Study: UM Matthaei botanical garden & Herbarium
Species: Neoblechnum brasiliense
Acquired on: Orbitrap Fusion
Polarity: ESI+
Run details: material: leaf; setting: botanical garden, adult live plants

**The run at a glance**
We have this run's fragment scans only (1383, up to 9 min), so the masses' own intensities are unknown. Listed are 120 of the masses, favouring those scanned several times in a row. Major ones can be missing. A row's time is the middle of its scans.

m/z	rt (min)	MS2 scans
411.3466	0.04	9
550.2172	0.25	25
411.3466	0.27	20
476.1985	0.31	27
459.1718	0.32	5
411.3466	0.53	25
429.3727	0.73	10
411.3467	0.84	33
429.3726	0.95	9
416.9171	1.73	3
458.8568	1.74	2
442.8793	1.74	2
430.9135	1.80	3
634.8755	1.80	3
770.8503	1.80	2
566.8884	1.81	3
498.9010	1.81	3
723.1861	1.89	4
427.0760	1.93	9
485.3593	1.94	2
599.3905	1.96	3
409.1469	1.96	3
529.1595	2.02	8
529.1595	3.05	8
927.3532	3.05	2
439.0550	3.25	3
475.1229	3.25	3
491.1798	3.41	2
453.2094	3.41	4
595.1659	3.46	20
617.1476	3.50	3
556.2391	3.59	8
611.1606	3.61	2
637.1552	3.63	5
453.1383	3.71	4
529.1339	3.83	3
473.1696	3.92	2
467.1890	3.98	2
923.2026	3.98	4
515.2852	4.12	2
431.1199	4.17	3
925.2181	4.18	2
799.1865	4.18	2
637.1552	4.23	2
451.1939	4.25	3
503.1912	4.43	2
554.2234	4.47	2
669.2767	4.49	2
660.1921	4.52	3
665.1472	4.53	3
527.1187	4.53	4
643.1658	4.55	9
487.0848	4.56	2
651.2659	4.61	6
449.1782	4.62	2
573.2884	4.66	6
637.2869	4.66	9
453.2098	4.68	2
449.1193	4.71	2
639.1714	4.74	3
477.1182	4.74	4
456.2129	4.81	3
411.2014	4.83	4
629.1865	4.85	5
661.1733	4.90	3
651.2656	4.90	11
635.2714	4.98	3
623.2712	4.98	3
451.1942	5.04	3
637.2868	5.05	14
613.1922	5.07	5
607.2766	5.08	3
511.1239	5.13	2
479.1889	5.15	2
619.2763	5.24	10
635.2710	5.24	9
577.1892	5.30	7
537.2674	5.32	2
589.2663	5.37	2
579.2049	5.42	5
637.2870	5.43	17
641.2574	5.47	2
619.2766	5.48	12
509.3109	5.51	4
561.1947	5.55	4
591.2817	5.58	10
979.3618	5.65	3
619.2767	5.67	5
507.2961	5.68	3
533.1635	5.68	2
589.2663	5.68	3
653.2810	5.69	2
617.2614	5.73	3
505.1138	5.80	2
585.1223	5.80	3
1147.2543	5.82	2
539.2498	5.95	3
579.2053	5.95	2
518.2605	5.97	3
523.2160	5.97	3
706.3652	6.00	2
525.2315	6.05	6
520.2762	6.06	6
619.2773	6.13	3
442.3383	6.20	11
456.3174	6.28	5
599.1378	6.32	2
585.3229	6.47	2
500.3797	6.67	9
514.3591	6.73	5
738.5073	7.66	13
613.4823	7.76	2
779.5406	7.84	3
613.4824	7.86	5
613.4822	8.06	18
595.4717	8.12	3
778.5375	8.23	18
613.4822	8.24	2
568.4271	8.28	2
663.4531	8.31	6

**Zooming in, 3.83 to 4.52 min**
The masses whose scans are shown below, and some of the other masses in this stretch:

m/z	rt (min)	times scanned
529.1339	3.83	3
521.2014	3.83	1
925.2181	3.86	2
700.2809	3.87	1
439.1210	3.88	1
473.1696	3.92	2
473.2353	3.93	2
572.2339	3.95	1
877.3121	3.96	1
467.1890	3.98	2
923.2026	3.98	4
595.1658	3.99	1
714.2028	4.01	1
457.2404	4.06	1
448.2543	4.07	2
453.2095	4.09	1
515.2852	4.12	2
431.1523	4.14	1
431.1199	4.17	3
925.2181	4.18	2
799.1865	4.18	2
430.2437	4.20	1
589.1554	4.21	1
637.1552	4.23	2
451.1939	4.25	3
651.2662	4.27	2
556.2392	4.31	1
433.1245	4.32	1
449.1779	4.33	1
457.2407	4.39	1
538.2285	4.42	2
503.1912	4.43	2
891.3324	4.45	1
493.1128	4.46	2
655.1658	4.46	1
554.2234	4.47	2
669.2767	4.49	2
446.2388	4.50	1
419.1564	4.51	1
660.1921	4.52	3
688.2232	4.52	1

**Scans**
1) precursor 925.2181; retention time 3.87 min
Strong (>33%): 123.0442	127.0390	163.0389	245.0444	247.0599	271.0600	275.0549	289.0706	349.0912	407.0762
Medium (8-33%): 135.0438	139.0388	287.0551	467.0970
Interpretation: Likely formula C47H40O20 ([M+H]+, ion C47H41O20+). Confidence 0.92. Likely class: Flavonoids.
Candidates for C47H40O20 [M+H]+, with the chance of each:
  O=C(O)CC1c2c(O)cc(O)c(C3c4c(O)cc(O)c(C5c6c(O)cc(O)cc6OC(c6ccc(O)c(O)c6)C5O)c4OC(c4ccc(O)c(O)c4)C3O)c2OC(c2ccc(O)c(O)c2)C1O (in silico), p=0.10
  none of these, p=0.90
Fragment ions:
  467.0970 C24H19O10+
  407.0762 C22H15O8+
  349.0912 C17H17O8+
  289.0706 C15H13O6+
  287.0551 C15H11O6+
  275.0549 C14H11O6+
  271.0600 C15H11O5+
  247.0599 C13H11O5+
  245.0444 C13H9O5+
  163.0389 C9H7O3+
  139.0388 C7H7O3+
  135.0438 C8H7O2+
  127.0390 C6H7O3+
  123.0442 C7H7O2+

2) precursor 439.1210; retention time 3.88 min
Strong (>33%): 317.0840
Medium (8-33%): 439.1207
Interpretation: Best ion formula, uncertain: C18H24NaO11+. Confidence 0.74.
Candidates for C18H24O11 [M+Na]+, with the chance of each:
  O=C(OC1OC(COC2OCC(O)C(O)C2O)C(O)C(O)C1O)c1ccccc1, p=0.19
  Paeonicluside, O=Cc1ccccc1OC1OC(COC2OCC(O)C(O)C2O)C(O)C(O)C1O, p=0.06
  O=Cc1ccc(OC2OC(CO)C(O)C(O)C2OC2OCC(O)(CO)C2O)cc1, p=0.05
  O=C(OC1OC(COC2OC(CO)C(O)C2O)C(O)C(O)C1O)c1ccccc1, p=0.04
  none of these, p=0.66
Fragment ions:
  439.1207 precursor
  317.0840 C11H18NaO9+

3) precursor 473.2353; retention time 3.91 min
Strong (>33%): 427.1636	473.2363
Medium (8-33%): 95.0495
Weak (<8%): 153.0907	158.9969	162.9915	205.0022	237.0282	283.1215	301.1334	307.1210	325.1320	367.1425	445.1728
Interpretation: Best ion formula, uncertain: C21H38NaO10+. A better scan would help confirm this.

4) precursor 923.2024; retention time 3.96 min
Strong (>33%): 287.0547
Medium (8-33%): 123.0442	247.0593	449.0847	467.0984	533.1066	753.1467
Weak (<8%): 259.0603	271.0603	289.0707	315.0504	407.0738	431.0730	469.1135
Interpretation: [M+H]+ of C47H38O20; a weak lead is O=C(O)CC1c2c(O)cc(O)c(C3c4c(O)cc5c(c4OC(c4ccc(O)c(O)c4)C3O)C3c4c(O)cc(O)cc4OC(c4ccc(O)c(O)c4)(O5)C3O)c2OC(c2ccc(O)c(O)c2)C1O or something close to it. Confidence 0.51. Likely class: Flavonoids.
Candidates for C47H38O20 [M+H]+, with the chance of each:
  O=C(O)CC1c2c(O)cc(O)c(C3c4c(O)cc5c(c4OC(c4ccc(O)c(O)c4)C3O)C3c4c(O)cc(O)cc4OC(c4ccc(O)c(O)c4)(O5)C3O)c2OC(c2ccc(O)c(O)c2)C1O, p=0.35
  none of these, p=0.65
Fragment ions:
  753.1467 C39H29O16+
  533.1066 C28H21O11+
  469.1135 C24H21O10+
  467.0984 C24H19O10+
  449.0847 C24H17O9+
  315.0504 C16H11O7+
  289.0707 C15H13O6+
  287.0547 C15H11O6+
  271.0603 C15H11O5+
  259.0603 C14H11O5+
  247.0593 C13H11O5+
  123.0442 C7H7O2+

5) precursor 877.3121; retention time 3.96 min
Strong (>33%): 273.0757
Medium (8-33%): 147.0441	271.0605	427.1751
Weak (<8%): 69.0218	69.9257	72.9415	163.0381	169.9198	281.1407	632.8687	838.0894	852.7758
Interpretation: Best ion formula, uncertain: C42H53O20+. Another ion of the same compound would help confirm this. Confidence 0.61.
Fragment ions:
  427.1751 C24H27O7+
  273.0757 C15H13O5+
  271.0605 C15H11O5+
  147.0441 C9H7O2+

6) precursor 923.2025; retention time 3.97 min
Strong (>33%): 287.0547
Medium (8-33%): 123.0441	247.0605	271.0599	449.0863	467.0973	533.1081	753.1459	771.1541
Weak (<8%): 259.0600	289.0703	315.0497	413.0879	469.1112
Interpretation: [M+H]+ of C47H38O20; a weak lead is O=C(O)CC1c2c(O)cc(O)c(C3c4c(O)cc5c(c4OC(c4ccc(O)c(O)c4)C3O)C3c4c(O)cc(O)cc4OC(c4ccc(O)c(O)c4)(O5)C3O)c2OC(c2ccc(O)c(O)c2)C1O or something close to it. Confidence 0.51.
Candidates for C47H38O20 [M+H]+, with the chance of each:
  O=C(O)CC1c2c(O)cc(O)c(C3c4c(O)cc5c(c4OC(c4ccc(O)c(O)c4)C3O)C3c4c(O)cc(O)cc4OC(c4ccc(O)c(O)c4)(O5)C3O)c2OC(c2ccc(O)c(O)c2)C1O, p=0.35
  none of these, p=0.65
Fragment ions:
  771.1541 C39H31O17+
  753.1459 C39H29O16+
  533.1081 C28H21O11+
  469.1112 C24H21O10+
  467.0973 C24H19O10+
  449.0863 C24H17O9+
  413.0879 C21H17O9+
  315.0497 C16H11O7+
  289.0703 C15H13O6+
  287.0547 C15H11O6+
  271.0599 C15H11O5+
  259.0600 C14H11O5+
  247.0605 C13H11O5+
  123.0441 C7H7O2+

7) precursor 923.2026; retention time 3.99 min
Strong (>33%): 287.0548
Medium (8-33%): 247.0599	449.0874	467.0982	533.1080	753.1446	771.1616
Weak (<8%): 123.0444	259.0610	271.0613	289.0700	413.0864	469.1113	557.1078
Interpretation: [M+H]+ of C47H38O20; a weak lead is O=C(O)CC1c2c(O)cc(O)c(C3c4c(O)cc5c(c4OC(c4ccc(O)c(O)c4)C3O)C3c4c(O)cc(O)cc4OC(c4ccc(O)c(O)c4)(O5)C3O)c2OC(c2ccc(O)c(O)c2)C1O or something close to it. Confidence 0.51.
Candidates for C47H38O20 [M+H]+, with the chance of each:
  O=C(O)CC1c2c(O)cc(O)c(C3c4c(O)cc5c(c4OC(c4ccc(O)c(O)c4)C3O)C3c4c(O)cc(O)cc4OC(c4ccc(O)c(O)c4)(O5)C3O)c2OC(c2ccc(O)c(O)c2)C1O, p=0.35
  none of these, p=0.65
Fragment ions:
  753.1446 C39H29O16+
  557.1078 C30H21O11+
  533.1080 C28H21O11+
  469.1113 C24H21O10+
  467.0982 C24H19O10+
  449.0874 C24H17O9+
  413.0864 C21H17O9+
  289.0700 C15H13O6+
  287.0548 C15H11O6+
  271.0613 C15H11O5+
  259.0610 C14H11O5+
  247.0599 C13H11O5+
  123.0444 C7H7O2+

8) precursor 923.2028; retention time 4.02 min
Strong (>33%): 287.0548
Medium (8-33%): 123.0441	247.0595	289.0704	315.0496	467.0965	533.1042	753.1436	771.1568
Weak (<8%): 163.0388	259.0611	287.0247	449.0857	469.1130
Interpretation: [M+H]+ of C47H38O20; a weak lead is O=C(O)CC1c2c(O)cc(O)c(C3c4c(O)cc5c(c4OC(c4ccc(O)c(O)c4)C3O)C3c4c(O)cc(O)cc4OC(c4ccc(O)c(O)c4)(O5)C3O)c2OC(c2ccc(O)c(O)c2)C1O or something close to it. Confidence 0.51. Likely class: Flavonoids.
Candidates for C47H38O20 [M+H]+, with the chance of each:
  O=C(O)CC1c2c(O)cc(O)c(C3c4c(O)cc5c(c4OC(c4ccc(O)c(O)c4)C3O)C3c4c(O)cc(O)cc4OC(c4ccc(O)c(O)c4)(O5)C3O)c2OC(c2ccc(O)c(O)c2)C1O, p=0.35
  none of these, p=0.65
Fragment ions:
  771.1568 C39H31O17+
  753.1436 C39H29O16+
  469.1130 C24H21O10+
  467.0965 C24H19O10+
  449.0857 C24H17O9+
  315.0496 C16H11O7+
  289.0704 C15H13O6+
  287.0548 C15H11O6+
  287.0247 C7H11O12+
  259.0611 C14H11O5+
  247.0595 C13H11O5+
  163.0388 C9H7O3+
  123.0441 C7H7O2+

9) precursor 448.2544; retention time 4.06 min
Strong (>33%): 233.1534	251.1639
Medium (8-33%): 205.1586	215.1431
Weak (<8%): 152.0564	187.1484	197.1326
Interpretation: Likely formula C21H34O9 ([M+NH4]+, ion C21H38NO9+). Confidence 0.96.
Fragment ions:
  251.1639 C15H23O3+
  233.1534 C15H21O2+
  215.1431 C15H19O+
  205.1586 C14H21O+
  187.1484 C14H19+

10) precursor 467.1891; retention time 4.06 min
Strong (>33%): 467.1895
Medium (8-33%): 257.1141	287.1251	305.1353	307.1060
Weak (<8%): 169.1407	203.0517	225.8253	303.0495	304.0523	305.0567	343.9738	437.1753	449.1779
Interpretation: Ion formula C21H32NaO10+; adduct and structure open. Confidence 0.94.
Fragment ions:
  467.1895 precursor
  449.1779 C21H30NaO9+
  305.1353 C15H22NaO5+
  287.1251 C15H20NaO4+
  257.1141 C14H18NaO3+
  203.0517 C6H12NaO6+

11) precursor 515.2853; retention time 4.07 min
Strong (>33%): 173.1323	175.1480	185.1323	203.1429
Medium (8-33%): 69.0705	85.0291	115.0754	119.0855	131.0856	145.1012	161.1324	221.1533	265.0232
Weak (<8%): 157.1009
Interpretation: Best ion formula, uncertain: C26H43O10+. Confidence 0.79.
Fragment ions:
  221.1533 C14H21O2+
  203.1429 C14H19O+
  185.1323 C14H17+
  175.1480 C13H19+
  173.1323 C13H17+
  161.1324 C12H17+
  157.1009 C12H13+
  145.1012 C11H13+
  131.0856 C10H11+
  119.0855 C9H11+
  115.0754 C6H11O2+
  85.0291 C4H5O2+
  69.0705 C5H9+

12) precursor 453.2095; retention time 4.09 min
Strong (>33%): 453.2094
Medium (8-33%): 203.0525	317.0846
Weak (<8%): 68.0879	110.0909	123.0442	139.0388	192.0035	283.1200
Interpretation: Appears at about the same time as scan 9, and the two masses fit one molecule, C21H34O9, as [M+NH4]+ there and [M+Na]+ here. That would make the ion C21H34NaO9+.
Fragment ions:
  453.2094 precursor
  317.0846 C11H18NaO9+
  203.0525 C6H12NaO6+
  192.0035 C7H5NaO5+•
  139.0388 C7H7O3+
  123.0442 C7H7O2+

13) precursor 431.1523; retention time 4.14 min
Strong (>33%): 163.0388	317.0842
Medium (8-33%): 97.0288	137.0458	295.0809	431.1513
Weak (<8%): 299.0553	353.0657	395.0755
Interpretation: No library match. Tentative formulas, best first: C15H23N6O9+ 0.33. Small ions: 137.0458 C5H5N4O+, 97.0288 C5H5O2+.

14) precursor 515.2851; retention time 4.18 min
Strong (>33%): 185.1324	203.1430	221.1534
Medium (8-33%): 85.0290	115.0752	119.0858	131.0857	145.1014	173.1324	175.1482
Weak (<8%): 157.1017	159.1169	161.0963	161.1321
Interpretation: Best ion formula, uncertain: C26H43O10+. Confidence 0.79.
Fragment ions:
  221.1534 C14H21O2+
  203.1430 C14H19O+
  185.1324 C14H17+
  175.1482 C13H19+
  173.1324 C13H17+
  161.1321 C12H17+
  161.0963 C11H13O+
  159.1169 C12H15+
  157.1017 C12H13+
  145.1014 C11H13+
  131.0857 C10H11+
  119.0858 C9H11+
  115.0752 C6H11O2+
  85.0290 C4H5O2+

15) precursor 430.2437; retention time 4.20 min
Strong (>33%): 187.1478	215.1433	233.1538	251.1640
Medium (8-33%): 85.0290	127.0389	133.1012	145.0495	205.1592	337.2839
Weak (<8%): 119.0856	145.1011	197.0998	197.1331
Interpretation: Best ion formula, uncertain: C21H36NO8+. Confidence 0.86.
Fragment ions:
  251.1640 C15H23O3+
  233.1538 C15H21O2+
  215.1433 C15H19O+
  205.1592 C14H21O+
  197.1331 C15H17+
  187.1478 C14H19+
  145.1011 C11H13+
  145.0495 C6H9O4+
  133.1012 C10H13+
  127.0389 C6H7O3+
  119.0856 C9H11+
  85.0290 C4H5O2+

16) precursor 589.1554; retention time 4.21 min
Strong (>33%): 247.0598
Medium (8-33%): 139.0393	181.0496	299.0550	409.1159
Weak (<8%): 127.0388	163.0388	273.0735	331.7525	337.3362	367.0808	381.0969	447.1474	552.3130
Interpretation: Likely formula C26H30O14 ([M+Na]+, ion C26H30NaO14+). A better scan would help confirm this. Confidence 0.73.
Candidates for C26H30O14 [M+Na]+, with the chance of each:
  O=C1CC(c2ccc(O)cc2)Oc2c1c(O)c(C1OCC(O)C(O)C1O)c(O)c2C1OC(CO)C(O)C(O)C1O, p=0.05
  O=C1c2c(O)c(C3OC(CO)C(O)C(O)C3O)c(O)c(C3OCC(O)C(O)C3O)c2OC(c2ccccc2)C1O, p=0.03
  O=C1CC(c2ccc(O)cc2)Oc2c1c(O)c(C1OC(CO)C(O)C(O)C1O)c(O)c2C1OCC(O)C(O)C1O, p=0.03
  none of these, p=0.89
Fragment ions:
  381.0969 C21H17O7+
  367.0808 C20H15O7+
  299.0550 C16H11O6+
  273.0735 C13H14NaO5+
  247.0598 C13H11O5+
  181.0496 C9H9O4+
  163.0388 C9H7O3+
  139.0393 C7H7O3+

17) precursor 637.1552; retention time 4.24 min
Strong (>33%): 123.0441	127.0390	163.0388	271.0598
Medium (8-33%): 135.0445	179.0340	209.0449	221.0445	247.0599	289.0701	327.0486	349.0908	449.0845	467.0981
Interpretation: [M+H]+ of C32H28O14, probably O=C(O)CC1c2c(O)cc(O)c(C3c4c(O)cc(O)cc4OC(c4ccc(O)c(O)c4)C3O)c2OC(c2ccc(O)c(O)c2)C1O. Confidence 0.73. Likely class: Flavonoids.
Candidates for C32H28O14 [M+H]+, with the chance of each:
  O=C(O)CC1c2c(O)cc(O)c(C3c4c(O)cc(O)cc4OC(c4ccc(O)c(O)c4)C3O)c2OC(c2ccc(O)c(O)c2)C1O, p=0.73
  none of these, p=0.27
Fragment ions:
  467.0981 C24H19O10+
  449.0845 C24H17O9+
  349.0908 C17H17O8+ (*c1c(O)cc(O)c2c1OC(c1ccc(O)c(O)c1)C(O)C2CC(=O)O)
  327.0486 C17H11O7+
  289.0701 C15H13O6+ (*C1c2c(O)cc(O)cc2OC(c2ccc(O)c(O)c2)C1O)
  271.0598 C15H11O5+
  247.0599 C13H11O5+
  221.0445 C11H9O5+
  209.0449 C10H9O5+
  179.0340 C9H7O4+
  163.0388 C9H7O3+
  135.0445 C8H7O2+
  127.0390 C6H7O3+
  123.0441 C7H7O2+

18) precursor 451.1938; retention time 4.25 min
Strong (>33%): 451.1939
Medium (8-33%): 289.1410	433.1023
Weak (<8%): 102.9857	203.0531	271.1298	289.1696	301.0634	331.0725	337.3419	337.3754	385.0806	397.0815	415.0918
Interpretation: Best ion formula, uncertain: C21H32NaO9+.

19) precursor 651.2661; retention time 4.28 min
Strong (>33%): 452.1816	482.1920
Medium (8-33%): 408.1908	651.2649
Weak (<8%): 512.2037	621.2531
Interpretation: Best ion formula, uncertain: C33H39N4O10+. A better scan would help confirm this. Confidence 0.72.
Fragment ions:
  651.2649 precursor
  621.2531 C32H37N4O9+
  512.2037 C26H30N3O8+
  482.1920 C25H28N3O7+
  452.1816 C24H26N3O6+
  408.1908 C23H26N3O4+

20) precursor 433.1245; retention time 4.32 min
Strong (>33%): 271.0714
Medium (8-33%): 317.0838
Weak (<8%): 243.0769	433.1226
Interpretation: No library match. Tentative formulas, best first: C21H25N2O4S2+ 0.38. Mass differences fit C6H10O5 to 271.0714.

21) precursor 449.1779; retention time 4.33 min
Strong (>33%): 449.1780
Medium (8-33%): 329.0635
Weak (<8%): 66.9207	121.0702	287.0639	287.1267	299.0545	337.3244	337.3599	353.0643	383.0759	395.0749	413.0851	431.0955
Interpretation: Best ion formula, uncertain: C23H29O9+. A better scan would help confirm this.

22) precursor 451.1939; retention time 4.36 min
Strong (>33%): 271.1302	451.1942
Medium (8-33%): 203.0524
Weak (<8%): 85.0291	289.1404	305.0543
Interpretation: Likely formula C21H32O9 ([M+Na]+, ion C21H32NaO9+). Confidence 0.73. Likely class: Prenol lipids.
Candidates for C21H32O9 [M+Na]+, with the chance of each:
  C=C(C(=O)O)C1CC(OC2OC(CO)C(O)C(O)C2O)C(=C)C2CCC(C)(O)C2C1, p=0.16
  none of these, p=0.84
Fragment ions:
  451.1942 precursor
  289.1404 C15H22NaO4+
  271.1302 C15H20NaO3+
  203.0524 C6H12NaO6+

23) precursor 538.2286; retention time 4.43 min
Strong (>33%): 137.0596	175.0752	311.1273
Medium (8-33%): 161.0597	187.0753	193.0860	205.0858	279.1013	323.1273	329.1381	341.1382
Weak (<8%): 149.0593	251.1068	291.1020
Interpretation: [M+NH4]+ of C26H32O11; a weak lead is COc1cc(C2Oc3c(OC)cc(C=CCO)cc3C2COC2OC(CO)C(O)C(O)C2O)ccc1O or something close to it. Confidence 0.51. Likely class: 2-arylbenzofuran flavonoids.
Fragment ions:
  341.1382 C20H21O5+
  329.1381 C19H21O5+
  311.1273 C19H19O4+
  291.1020 C19H15O3+
  279.1013 C18H15O3+
  251.1068 C17H15O2+
  205.0858 C12H13O3+
  193.0860 C11H13O3+
  187.0753 C12H11O2+
  175.0752 C11H11O2+
  161.0597 C10H9O2+
  149.0593 C9H9O2+
  137.0596 C8H9O2+

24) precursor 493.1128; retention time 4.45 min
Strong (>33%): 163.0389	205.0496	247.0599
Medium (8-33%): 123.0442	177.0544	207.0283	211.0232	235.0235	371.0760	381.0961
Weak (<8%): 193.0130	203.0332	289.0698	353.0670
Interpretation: Likely formula C26H20O10 ([M+H]+, ion C26H21O10+). Confidence 0.98.
Candidates for C26H20O10 [M+H]+, with the chance of each:
  O=c1oc(C=Cc2ccc(O)c(O)c2)cc2c1C(C1C=C(O)C=C(O)O1)C(c1ccc(O)c(O)c1)O2, p=0.10
  none of these, p=0.90
Fragment ions:
  381.0961 C21H17O7+
  371.0760 C19H15O8+
  353.0670 C19H13O7+
  289.0698 C15H13O6+
  247.0599 C13H11O5+
  235.0235 C11H7O6+
  211.0232 C9H7O6+
  207.0283 C10H7O5+
  205.0496 C11H9O4+
  203.0332 C11H7O4+
  193.0130 C9H5O5+
  177.0544 C10H9O3+
  163.0389 C9H7O3+
  123.0442 C7H7O2+

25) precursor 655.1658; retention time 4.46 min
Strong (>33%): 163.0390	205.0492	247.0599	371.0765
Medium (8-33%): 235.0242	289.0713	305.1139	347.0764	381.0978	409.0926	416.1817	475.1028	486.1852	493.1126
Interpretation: Best ion formula, uncertain: C32H31O15+. Confidence 0.59.
Candidates for C32H31O15 [M]+, with the chance of each:
  Malvidin 3-(6''-p-caffeyglucoside), COc1cc(-c2[o+]c3cc(O)cc(O)c3cc2OC2OC(COC(=O)C=Cc3ccc(O)c(O)c3)C(O)C(O)C2O)cc(OC)c1O, p=0.16
  none of these, p=0.84
Fragment ions:
  493.1126 C26H21O10+
  475.1028 C26H19O9+
  409.0926 C22H17O8+
  381.0978 C21H17O7+
  371.0765 C19H15O8+
  347.0764 C17H15O8+
  289.0713 C15H13O6+
  247.0599 C13H11O5+
  235.0242 C11H7O6+
  205.0492 C11H9O4+
  163.0390 C9H7O3+

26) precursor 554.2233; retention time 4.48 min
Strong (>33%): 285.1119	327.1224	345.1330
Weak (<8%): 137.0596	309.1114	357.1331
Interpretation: Likely formula C26H32O12 ([M+NH4]+, ion C26H36NO12+). Confidence 1.00. Likely class: 2-arylbenzofuran flavonoids.
Fragment ions:
  357.1331 C20H21O6+
  345.1330 C19H21O6+
  327.1224 C19H19O5+
  285.1119 C17H17O4+
  137.0596 C8H9O2+

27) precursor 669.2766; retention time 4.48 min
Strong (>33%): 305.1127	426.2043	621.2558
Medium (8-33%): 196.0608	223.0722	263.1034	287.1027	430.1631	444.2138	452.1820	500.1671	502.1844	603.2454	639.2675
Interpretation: Level 4: C36H39F3N2O7 | [M+H]+.
Fragment ions:
  639.2675 C35H38F3N2O6+
  621.2558 C35H36F3N2O5+
  603.2454 C35H34F3N2O4+
  500.1671 C27H25F3NO5+
  452.1820 C27H25F3NO2+

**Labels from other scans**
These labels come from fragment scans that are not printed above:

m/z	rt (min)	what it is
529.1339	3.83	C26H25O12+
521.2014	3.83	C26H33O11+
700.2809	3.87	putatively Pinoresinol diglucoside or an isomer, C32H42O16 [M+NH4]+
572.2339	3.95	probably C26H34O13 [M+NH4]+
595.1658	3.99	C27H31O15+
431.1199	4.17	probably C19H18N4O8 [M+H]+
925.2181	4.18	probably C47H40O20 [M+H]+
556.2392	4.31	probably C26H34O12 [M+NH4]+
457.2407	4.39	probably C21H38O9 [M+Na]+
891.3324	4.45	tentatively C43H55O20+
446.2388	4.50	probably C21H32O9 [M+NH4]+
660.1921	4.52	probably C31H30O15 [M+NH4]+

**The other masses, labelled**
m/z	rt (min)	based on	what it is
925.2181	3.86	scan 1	probably C47H40O20 [M+H]+
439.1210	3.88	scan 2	tentatively C18H24NaO11+
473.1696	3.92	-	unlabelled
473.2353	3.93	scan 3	tentatively C21H38NaO10+
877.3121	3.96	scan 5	tentatively C42H53O20+
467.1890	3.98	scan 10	C21H32NaO10+
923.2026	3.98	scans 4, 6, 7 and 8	tentatively O=C(O)CC1c2c(O)cc(O)c(C3c4c(O)cc5c(c4OC(c4ccc(O)c(O)c4)C3O)C3c4c(O)cc(O)cc4OC(c4ccc(O)c(O)c4)(O5)C3O)c2OC(c2ccc(O)c(O)c2)C1O or an isomer, C47H38O20 [M+H]+
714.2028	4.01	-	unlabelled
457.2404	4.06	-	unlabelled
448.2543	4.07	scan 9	probably C21H34O9 [M+NH4]+
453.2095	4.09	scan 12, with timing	probably [M+Na]+ of the molecule that gives 448.2543 (C21H34O9)
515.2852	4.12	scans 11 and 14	tentatively C26H43O10+
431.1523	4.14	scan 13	unlabelled
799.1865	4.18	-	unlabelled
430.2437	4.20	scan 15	tentatively C21H36NO8+
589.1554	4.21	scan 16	probably C26H30O14 [M+Na]+
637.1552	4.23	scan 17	likely O=C(O)CC1c2c(O)cc(O)c(C3c4c(O)cc(O)cc4OC(c4ccc(O)c(O)c4)C3O)c2OC(c2ccc(O)c(O)c2)C1O, C32H28O14 [M+H]+
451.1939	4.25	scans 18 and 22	probably C21H32O9 [M+Na]+
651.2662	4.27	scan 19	tentatively C33H39N4O10+
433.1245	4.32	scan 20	unlabelled
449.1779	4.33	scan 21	tentatively C23H29O9+
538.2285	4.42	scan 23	tentatively COc1cc(C2Oc3c(OC)cc(C=CCO)cc3C2COC2OC(CO)C(O)C(O)C2O)ccc1O or an isomer, C26H32O11 [M+NH4]+
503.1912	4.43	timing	probably [M+H-H2O]+ of the molecule that gives 538.2285 (C26H32O11)
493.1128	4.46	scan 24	probably C26H20O10 [M+H]+
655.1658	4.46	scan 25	tentatively C32H31O15+
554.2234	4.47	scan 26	probably C26H32O12 [M+NH4]+
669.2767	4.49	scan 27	probably C36H39F3N2O7 [M+H]+
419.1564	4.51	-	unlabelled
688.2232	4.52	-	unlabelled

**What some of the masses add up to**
- At 4.07 min, 2 masses probably come from one molecule, C21H34O9: 448.2543 [M+NH4]+ and 453.2095 [M+Na]+.
- At 4.42 min, 2 masses probably come from one molecule, tentatively COc1cc(C2Oc3c(OC)cc(C=CCO)cc3C2COC2OC(CO)C(O)C(O)C2O)ccc1O or an isomer (C26H32O11): 538.2285 [M+NH4]+ and 503.1912 [M+H-H2O]+.